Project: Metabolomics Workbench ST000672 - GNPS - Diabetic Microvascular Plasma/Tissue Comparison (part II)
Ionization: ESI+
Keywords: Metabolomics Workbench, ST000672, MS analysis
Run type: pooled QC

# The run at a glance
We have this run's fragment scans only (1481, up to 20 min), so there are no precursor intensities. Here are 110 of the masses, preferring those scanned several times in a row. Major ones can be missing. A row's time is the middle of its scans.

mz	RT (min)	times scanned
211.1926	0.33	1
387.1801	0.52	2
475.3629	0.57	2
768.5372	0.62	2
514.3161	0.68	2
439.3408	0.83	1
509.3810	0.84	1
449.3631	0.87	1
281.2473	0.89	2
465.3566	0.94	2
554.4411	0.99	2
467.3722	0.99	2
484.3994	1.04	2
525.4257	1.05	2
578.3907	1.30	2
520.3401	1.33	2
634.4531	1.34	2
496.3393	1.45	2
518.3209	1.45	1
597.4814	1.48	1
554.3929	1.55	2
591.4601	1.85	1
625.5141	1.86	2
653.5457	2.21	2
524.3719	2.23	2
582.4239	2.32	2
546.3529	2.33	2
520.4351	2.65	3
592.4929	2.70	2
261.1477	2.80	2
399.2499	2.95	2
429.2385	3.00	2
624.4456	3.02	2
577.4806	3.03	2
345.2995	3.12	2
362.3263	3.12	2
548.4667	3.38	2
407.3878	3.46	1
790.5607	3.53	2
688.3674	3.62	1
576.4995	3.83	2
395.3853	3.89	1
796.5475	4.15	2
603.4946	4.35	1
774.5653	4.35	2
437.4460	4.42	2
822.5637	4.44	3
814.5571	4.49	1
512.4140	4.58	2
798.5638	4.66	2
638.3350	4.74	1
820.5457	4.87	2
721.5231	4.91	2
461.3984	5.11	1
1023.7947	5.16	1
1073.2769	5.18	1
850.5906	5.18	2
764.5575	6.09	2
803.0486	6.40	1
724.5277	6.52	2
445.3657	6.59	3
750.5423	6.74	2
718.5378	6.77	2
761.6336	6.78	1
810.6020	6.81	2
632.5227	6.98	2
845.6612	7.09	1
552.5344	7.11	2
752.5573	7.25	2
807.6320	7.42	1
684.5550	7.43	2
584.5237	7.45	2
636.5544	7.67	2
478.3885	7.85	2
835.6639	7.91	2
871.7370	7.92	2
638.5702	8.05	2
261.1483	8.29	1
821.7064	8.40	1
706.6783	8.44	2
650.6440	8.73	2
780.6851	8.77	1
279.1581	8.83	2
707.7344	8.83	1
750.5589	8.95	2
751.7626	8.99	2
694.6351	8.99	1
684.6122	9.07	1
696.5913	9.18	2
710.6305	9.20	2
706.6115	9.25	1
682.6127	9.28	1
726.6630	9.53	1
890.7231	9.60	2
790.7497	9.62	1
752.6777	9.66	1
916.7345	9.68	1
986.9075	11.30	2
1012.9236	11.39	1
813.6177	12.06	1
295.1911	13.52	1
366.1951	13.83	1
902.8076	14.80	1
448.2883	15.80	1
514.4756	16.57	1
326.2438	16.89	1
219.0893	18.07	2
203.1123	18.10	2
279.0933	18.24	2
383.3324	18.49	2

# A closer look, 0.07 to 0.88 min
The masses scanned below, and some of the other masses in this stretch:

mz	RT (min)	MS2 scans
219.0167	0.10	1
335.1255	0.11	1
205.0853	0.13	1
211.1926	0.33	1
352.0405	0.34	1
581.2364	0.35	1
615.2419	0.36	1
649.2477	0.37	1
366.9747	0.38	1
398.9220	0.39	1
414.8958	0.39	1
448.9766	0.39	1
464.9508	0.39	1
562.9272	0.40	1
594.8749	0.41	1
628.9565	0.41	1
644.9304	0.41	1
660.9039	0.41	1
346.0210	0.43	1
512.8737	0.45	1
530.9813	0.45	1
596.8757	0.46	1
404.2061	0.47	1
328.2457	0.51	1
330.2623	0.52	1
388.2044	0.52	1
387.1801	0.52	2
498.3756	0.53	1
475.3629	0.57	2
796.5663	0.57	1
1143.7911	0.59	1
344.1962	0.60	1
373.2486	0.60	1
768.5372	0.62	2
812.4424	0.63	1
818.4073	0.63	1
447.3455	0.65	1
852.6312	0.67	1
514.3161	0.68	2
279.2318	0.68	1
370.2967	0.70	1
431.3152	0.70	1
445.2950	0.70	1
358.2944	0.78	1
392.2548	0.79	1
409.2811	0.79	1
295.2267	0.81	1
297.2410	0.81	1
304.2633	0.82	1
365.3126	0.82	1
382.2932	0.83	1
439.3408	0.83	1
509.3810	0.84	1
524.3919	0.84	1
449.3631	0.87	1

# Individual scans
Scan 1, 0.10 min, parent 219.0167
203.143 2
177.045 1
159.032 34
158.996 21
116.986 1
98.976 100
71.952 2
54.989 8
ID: Likely metal adduct ion. Confidence 0.66.

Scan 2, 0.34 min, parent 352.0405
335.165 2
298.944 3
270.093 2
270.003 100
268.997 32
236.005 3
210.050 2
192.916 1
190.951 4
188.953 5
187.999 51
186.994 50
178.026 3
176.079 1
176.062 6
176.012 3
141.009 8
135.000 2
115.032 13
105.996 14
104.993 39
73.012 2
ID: Likely Meloxicam, Cc1cnc(NC(=O)C2=C(O)c3ccccc3S(=O)(=O)N2C)s1 (C14H13N3O4S2, [M+H]+). Confidence 0.85. Likely class: Benzothiazines.
Annotated peaks:
- 115.032 = C4H7N2S+ (piece *Nc1ncc(C)s1)
- 186.994 = C6H5NO4S+•
- 270.003 = C11H10O4S2+•
Ranked candidates for C14H13N3O4S2 [M+H]+:
- Meloxicam, Cc1cnc(NC(=O)C2=C(O)c3ccccc3S(=O)(=O)N2C)s1, p=0.85
- something else, p=0.15

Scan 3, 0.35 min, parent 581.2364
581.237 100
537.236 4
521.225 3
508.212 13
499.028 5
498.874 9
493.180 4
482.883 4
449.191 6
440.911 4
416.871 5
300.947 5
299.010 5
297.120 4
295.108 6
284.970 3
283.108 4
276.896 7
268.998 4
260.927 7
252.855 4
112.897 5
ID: Tentative composition C33H33N4O6+. This spectrum alone may not be enough to confirm it.

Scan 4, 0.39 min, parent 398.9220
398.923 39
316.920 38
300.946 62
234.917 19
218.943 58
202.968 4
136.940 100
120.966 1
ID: Likely inorganic or metal-containing ion. Confidence 0.80.

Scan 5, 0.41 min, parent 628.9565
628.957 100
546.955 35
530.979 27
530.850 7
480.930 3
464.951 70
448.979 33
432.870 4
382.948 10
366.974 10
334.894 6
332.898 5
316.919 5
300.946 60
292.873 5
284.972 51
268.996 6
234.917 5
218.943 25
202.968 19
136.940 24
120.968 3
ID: Likely inorganic or metal-containing ion. Confidence 0.80.

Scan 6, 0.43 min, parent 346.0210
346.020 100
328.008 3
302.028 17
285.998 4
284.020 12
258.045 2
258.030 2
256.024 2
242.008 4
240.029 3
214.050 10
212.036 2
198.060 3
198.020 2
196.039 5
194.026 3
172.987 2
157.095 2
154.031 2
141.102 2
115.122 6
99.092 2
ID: Likely metal adduct ion. Confidence 0.65.

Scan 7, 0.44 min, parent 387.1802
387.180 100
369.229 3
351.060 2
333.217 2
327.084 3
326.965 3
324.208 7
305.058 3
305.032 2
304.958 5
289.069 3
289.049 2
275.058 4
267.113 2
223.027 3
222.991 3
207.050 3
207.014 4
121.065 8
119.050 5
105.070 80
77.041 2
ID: Likely formula C22H26O6 ([M+H]+, ion C22H27O6+). This scan alone may not settle the call. Confidence 0.85.
Annotated peaks:
- 105.070 = C8H9+
- 121.065 = C8H9O+
- 387.180 = C22H27O6+ precursor
Ranked candidates for C22H26O6 [M+H]+:
- Cc1ccc(C2OC3COC(c4ccc(C)cc4)OC3C(C(O)CO)O2)cc1, p=0.46
- Cc1ccc(C2OCC(C3OC(c4ccc(C)cc4)OC3C(O)CO)O2)cc1, p=0.05
- Cc1ccc(C2OCC(C(O)C(O)C3COC(c4ccc(C)cc4)O3)O2)cc1, p=0.03
- something else, p=0.46

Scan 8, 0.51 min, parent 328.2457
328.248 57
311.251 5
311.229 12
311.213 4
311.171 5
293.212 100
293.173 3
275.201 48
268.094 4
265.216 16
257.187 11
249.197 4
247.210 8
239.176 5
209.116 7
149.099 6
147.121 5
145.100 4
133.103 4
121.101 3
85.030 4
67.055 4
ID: Candidate ion formulas, none certain: C18H34NO4+ 0.19. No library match.

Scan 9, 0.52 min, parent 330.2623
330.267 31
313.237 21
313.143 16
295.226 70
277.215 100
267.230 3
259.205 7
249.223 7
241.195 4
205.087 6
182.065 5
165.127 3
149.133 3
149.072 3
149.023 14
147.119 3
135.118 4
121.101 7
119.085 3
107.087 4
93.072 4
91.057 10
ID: Neutral losses: NH3 to 313.237, H2O + NH3 to 295.226. Candidate ion formulas, none certain: C18H36NO4+ 0.79. Assuming C18H36NO4+: peaks explained: 313.237 C18H33O4+, 295.226 C18H31O3+, 277.215 C18H29O2+, 259.205 C18H27O+, 249.223 C17H29O+, 241.195 C18H25+, 121.101 C9H13+. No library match. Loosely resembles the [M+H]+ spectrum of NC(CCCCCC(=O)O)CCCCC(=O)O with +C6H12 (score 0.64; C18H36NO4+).

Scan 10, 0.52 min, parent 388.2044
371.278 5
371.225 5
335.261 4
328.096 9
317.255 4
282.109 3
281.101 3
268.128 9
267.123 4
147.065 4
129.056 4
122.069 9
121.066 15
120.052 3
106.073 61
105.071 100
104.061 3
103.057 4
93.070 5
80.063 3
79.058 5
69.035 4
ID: Low-mass fragments fit 121.066 C8H9O+, 105.071 C8H9+, 93.070 C7H9+. No formula scored well. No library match.

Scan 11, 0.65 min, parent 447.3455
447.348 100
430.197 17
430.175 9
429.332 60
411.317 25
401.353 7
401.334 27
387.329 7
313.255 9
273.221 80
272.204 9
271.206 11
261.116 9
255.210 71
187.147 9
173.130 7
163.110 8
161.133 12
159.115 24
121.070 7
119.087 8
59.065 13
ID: Composition C28H47O4+; not identified further.

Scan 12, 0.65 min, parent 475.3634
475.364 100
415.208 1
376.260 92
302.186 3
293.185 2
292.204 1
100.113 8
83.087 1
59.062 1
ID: Low-mass fragments fit 100.113 C6H14N+. Candidate ion formulas, none certain: C27H47N4O3+ 0.30. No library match.

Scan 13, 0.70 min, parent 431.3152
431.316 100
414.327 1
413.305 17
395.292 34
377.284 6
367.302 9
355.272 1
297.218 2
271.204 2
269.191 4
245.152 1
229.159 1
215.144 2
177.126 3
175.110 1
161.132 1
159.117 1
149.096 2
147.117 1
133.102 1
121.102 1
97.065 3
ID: Likely CC(CCCC(C)C1CCC2C3C(O)CC4=CC(=O)CCC4(C)C3CCC12C)C(=O)O (C27H42O4, [M+H]+). Confidence 0.84. Likely class: Steroids and steroid derivatives.
Annotated peaks:
- 97.065 = C6H9O+
- 149.096 = C10H13O+
- 215.144 = C15H19O+
- 269.191 = C19H25O+
- 367.302 = C26H39O+ (loss of CH2O2 + H2O)
- 377.284 = C27H37O+ (loss of 3 H2O)
- 413.305 = C27H41O3+ (loss of H2O)
- 431.316 = C27H43O4+ precursor
Ranked candidates for C27H42O4 [M+H]+:
- CC(CCCC(C)C1CCC2C3C(O)CC4=CC(=O)CCC4(C)C3CCC12C)C(=O)O, p=0.84
- CC(CCCC(C)C1C(O)CC2C3CC=C4CC(=O)CCC4(C)C3CCC21C)C(=O)O, p=0.03
- something else, p=0.13

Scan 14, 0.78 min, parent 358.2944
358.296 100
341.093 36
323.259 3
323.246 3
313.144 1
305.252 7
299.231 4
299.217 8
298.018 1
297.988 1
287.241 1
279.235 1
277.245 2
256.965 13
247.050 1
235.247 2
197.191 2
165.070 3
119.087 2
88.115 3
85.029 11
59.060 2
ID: Composition C20H40NO4+; not identified further.

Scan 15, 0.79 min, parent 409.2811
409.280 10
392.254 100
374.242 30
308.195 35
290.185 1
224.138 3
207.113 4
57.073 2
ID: Tentative composition C21H37N4O4+. Confidence 0.89.
Annotated peaks:
- 207.113 = C11H15N2O2+
- 374.242 = C21H32N3O3+ (loss of H2O + NH3)
- 392.254 = C21H34N3O4+ (loss of NH3)
- 409.280 = C21H37N4O4+ precursor
Ranked candidates for C21H33N3O4 [M+NH4]+:
- CC(C)(C)C(=O)Nc1cc(NC(=O)C(C)(C)C)c(O)c(NC(=O)C(C)(C)C)c1 (in silico), p=0.17
- something else, p=0.83

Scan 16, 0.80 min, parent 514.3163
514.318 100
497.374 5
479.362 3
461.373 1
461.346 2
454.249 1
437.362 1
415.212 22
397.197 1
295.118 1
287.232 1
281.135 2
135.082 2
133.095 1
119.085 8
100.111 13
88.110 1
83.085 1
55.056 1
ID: Low-mass fragments fit 100.111 C6H14N+, 83.085 C6H11+. No formula scored well. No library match.

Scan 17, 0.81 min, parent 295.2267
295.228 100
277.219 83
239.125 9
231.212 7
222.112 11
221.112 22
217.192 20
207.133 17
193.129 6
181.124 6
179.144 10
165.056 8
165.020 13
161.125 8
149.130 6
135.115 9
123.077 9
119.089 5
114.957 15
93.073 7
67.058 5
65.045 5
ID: Composition C18H31O3+; not identified further.

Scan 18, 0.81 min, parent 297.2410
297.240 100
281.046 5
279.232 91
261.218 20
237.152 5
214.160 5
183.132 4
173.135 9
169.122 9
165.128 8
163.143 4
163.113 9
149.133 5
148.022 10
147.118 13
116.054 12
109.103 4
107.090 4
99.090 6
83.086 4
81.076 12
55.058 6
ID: Neutral losses: H2O to 279.232. Candidate ion formulas, none certain: C18H33O3+ 0.94. The first would be C18H32O3 as [M+H]+. Assuming C18H33O3+: assigned product ions: 279.232 C18H31O2+, 169.122 C10H17O2+, 165.128 C11H17O+, 149.133 C11H17+, 83.086 C6H11+. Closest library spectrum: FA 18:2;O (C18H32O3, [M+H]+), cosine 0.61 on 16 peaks; too weak to name it.

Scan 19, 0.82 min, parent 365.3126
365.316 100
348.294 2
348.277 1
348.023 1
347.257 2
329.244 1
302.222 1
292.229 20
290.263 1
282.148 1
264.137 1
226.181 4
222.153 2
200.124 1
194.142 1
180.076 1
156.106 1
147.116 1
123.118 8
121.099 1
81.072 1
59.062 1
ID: Low-mass fragments fit 123.118 C9H15+, 59.062 C2H7N2+. No formula scored well. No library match.

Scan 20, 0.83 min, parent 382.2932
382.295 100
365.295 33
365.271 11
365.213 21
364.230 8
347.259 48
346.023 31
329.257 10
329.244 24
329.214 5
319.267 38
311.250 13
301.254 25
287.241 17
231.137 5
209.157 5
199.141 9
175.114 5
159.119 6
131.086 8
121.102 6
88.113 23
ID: Tentative composition C22H40NO4+.

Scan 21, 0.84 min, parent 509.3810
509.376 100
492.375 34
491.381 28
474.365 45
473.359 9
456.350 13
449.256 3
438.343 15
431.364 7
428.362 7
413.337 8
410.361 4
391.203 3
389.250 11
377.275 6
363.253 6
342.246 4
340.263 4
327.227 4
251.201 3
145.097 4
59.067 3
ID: Neutral losses: 2 H2O to 473.359. Low-mass fragments fit 145.097 C6H13N2O2+. No formula scored well. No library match.

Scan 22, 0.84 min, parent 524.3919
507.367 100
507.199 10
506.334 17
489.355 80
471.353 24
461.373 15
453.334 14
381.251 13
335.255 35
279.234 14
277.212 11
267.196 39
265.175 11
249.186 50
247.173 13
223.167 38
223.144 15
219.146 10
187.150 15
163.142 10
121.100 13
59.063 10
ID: Tentative composition C28H55NNaO6+. Another ion of the same compound would help confirm this. Confidence 0.74.
Annotated peaks:
- 223.167 = C12H24NaO2+
- 249.186 = C16H25O2+
- 267.196 = C16H27O3+
- 279.234 = C18H31O2+
- 335.255 = C19H36NaO3+
- 507.367 = C28H52NaO6+ (loss of NH3)

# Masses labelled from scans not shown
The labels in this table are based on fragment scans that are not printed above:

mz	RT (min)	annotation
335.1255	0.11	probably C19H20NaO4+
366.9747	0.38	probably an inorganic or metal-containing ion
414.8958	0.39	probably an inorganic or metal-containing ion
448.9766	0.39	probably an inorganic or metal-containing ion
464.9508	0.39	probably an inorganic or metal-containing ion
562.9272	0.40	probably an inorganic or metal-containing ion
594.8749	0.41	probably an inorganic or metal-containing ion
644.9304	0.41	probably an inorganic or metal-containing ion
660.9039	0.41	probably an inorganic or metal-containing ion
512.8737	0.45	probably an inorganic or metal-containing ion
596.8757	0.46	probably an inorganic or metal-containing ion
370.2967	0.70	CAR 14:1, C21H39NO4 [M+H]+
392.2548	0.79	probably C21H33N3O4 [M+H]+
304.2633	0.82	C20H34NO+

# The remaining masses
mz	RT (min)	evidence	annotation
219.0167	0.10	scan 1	probably a metal adduct ion
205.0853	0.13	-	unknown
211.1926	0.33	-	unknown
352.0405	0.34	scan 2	likely Meloxicam, C14H13N3O4S2 [M+H]+
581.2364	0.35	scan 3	tentatively C33H33N4O6+
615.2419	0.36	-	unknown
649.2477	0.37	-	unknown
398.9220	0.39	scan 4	probably an inorganic or metal-containing ion
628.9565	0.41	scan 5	probably an inorganic or metal-containing ion
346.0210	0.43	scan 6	probably a metal adduct ion
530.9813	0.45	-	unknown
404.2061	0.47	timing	probably [M+NH4]+ of the molecule that gives 387.1801 (C22H26O6)
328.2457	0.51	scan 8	unknown
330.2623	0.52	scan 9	unknown
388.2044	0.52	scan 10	unknown
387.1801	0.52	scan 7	probably C22H26O6 [M+H]+
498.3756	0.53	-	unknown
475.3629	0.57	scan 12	unknown
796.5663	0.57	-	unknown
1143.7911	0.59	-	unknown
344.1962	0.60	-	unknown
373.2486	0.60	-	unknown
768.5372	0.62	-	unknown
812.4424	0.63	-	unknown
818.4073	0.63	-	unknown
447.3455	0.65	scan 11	probably C28H47O4+
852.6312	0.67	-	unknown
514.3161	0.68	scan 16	unknown
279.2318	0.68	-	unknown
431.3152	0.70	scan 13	likely CC(CCCC(C)C1CCC2C3C(O)CC4=CC(=O)CCC4(C)C3CCC12C)C(=O)O, C27H42O4 [M+H]+
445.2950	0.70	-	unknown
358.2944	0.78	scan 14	probably C20H40NO4+
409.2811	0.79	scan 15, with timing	probably [M+NH4]+ of the molecule that gives 392.2548 (C21H33N3O4)
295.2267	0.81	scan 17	probably C18H31O3+
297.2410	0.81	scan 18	unknown
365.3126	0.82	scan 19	unknown
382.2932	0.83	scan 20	tentatively C22H40NO4+
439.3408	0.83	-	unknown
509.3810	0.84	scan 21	unknown
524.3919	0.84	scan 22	tentatively C28H55NNaO6+
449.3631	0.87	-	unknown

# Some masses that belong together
- At 0.52 min, 2 masses probably come from one molecule, C22H26O6: 387.1801 [M+H]+ and 404.2061 [M+NH4]+.
- At 0.79 min, 2 masses probably come from one molecule, C21H33N3O4: 392.2548 [M+H]+ and 409.2811 [M+NH4]+.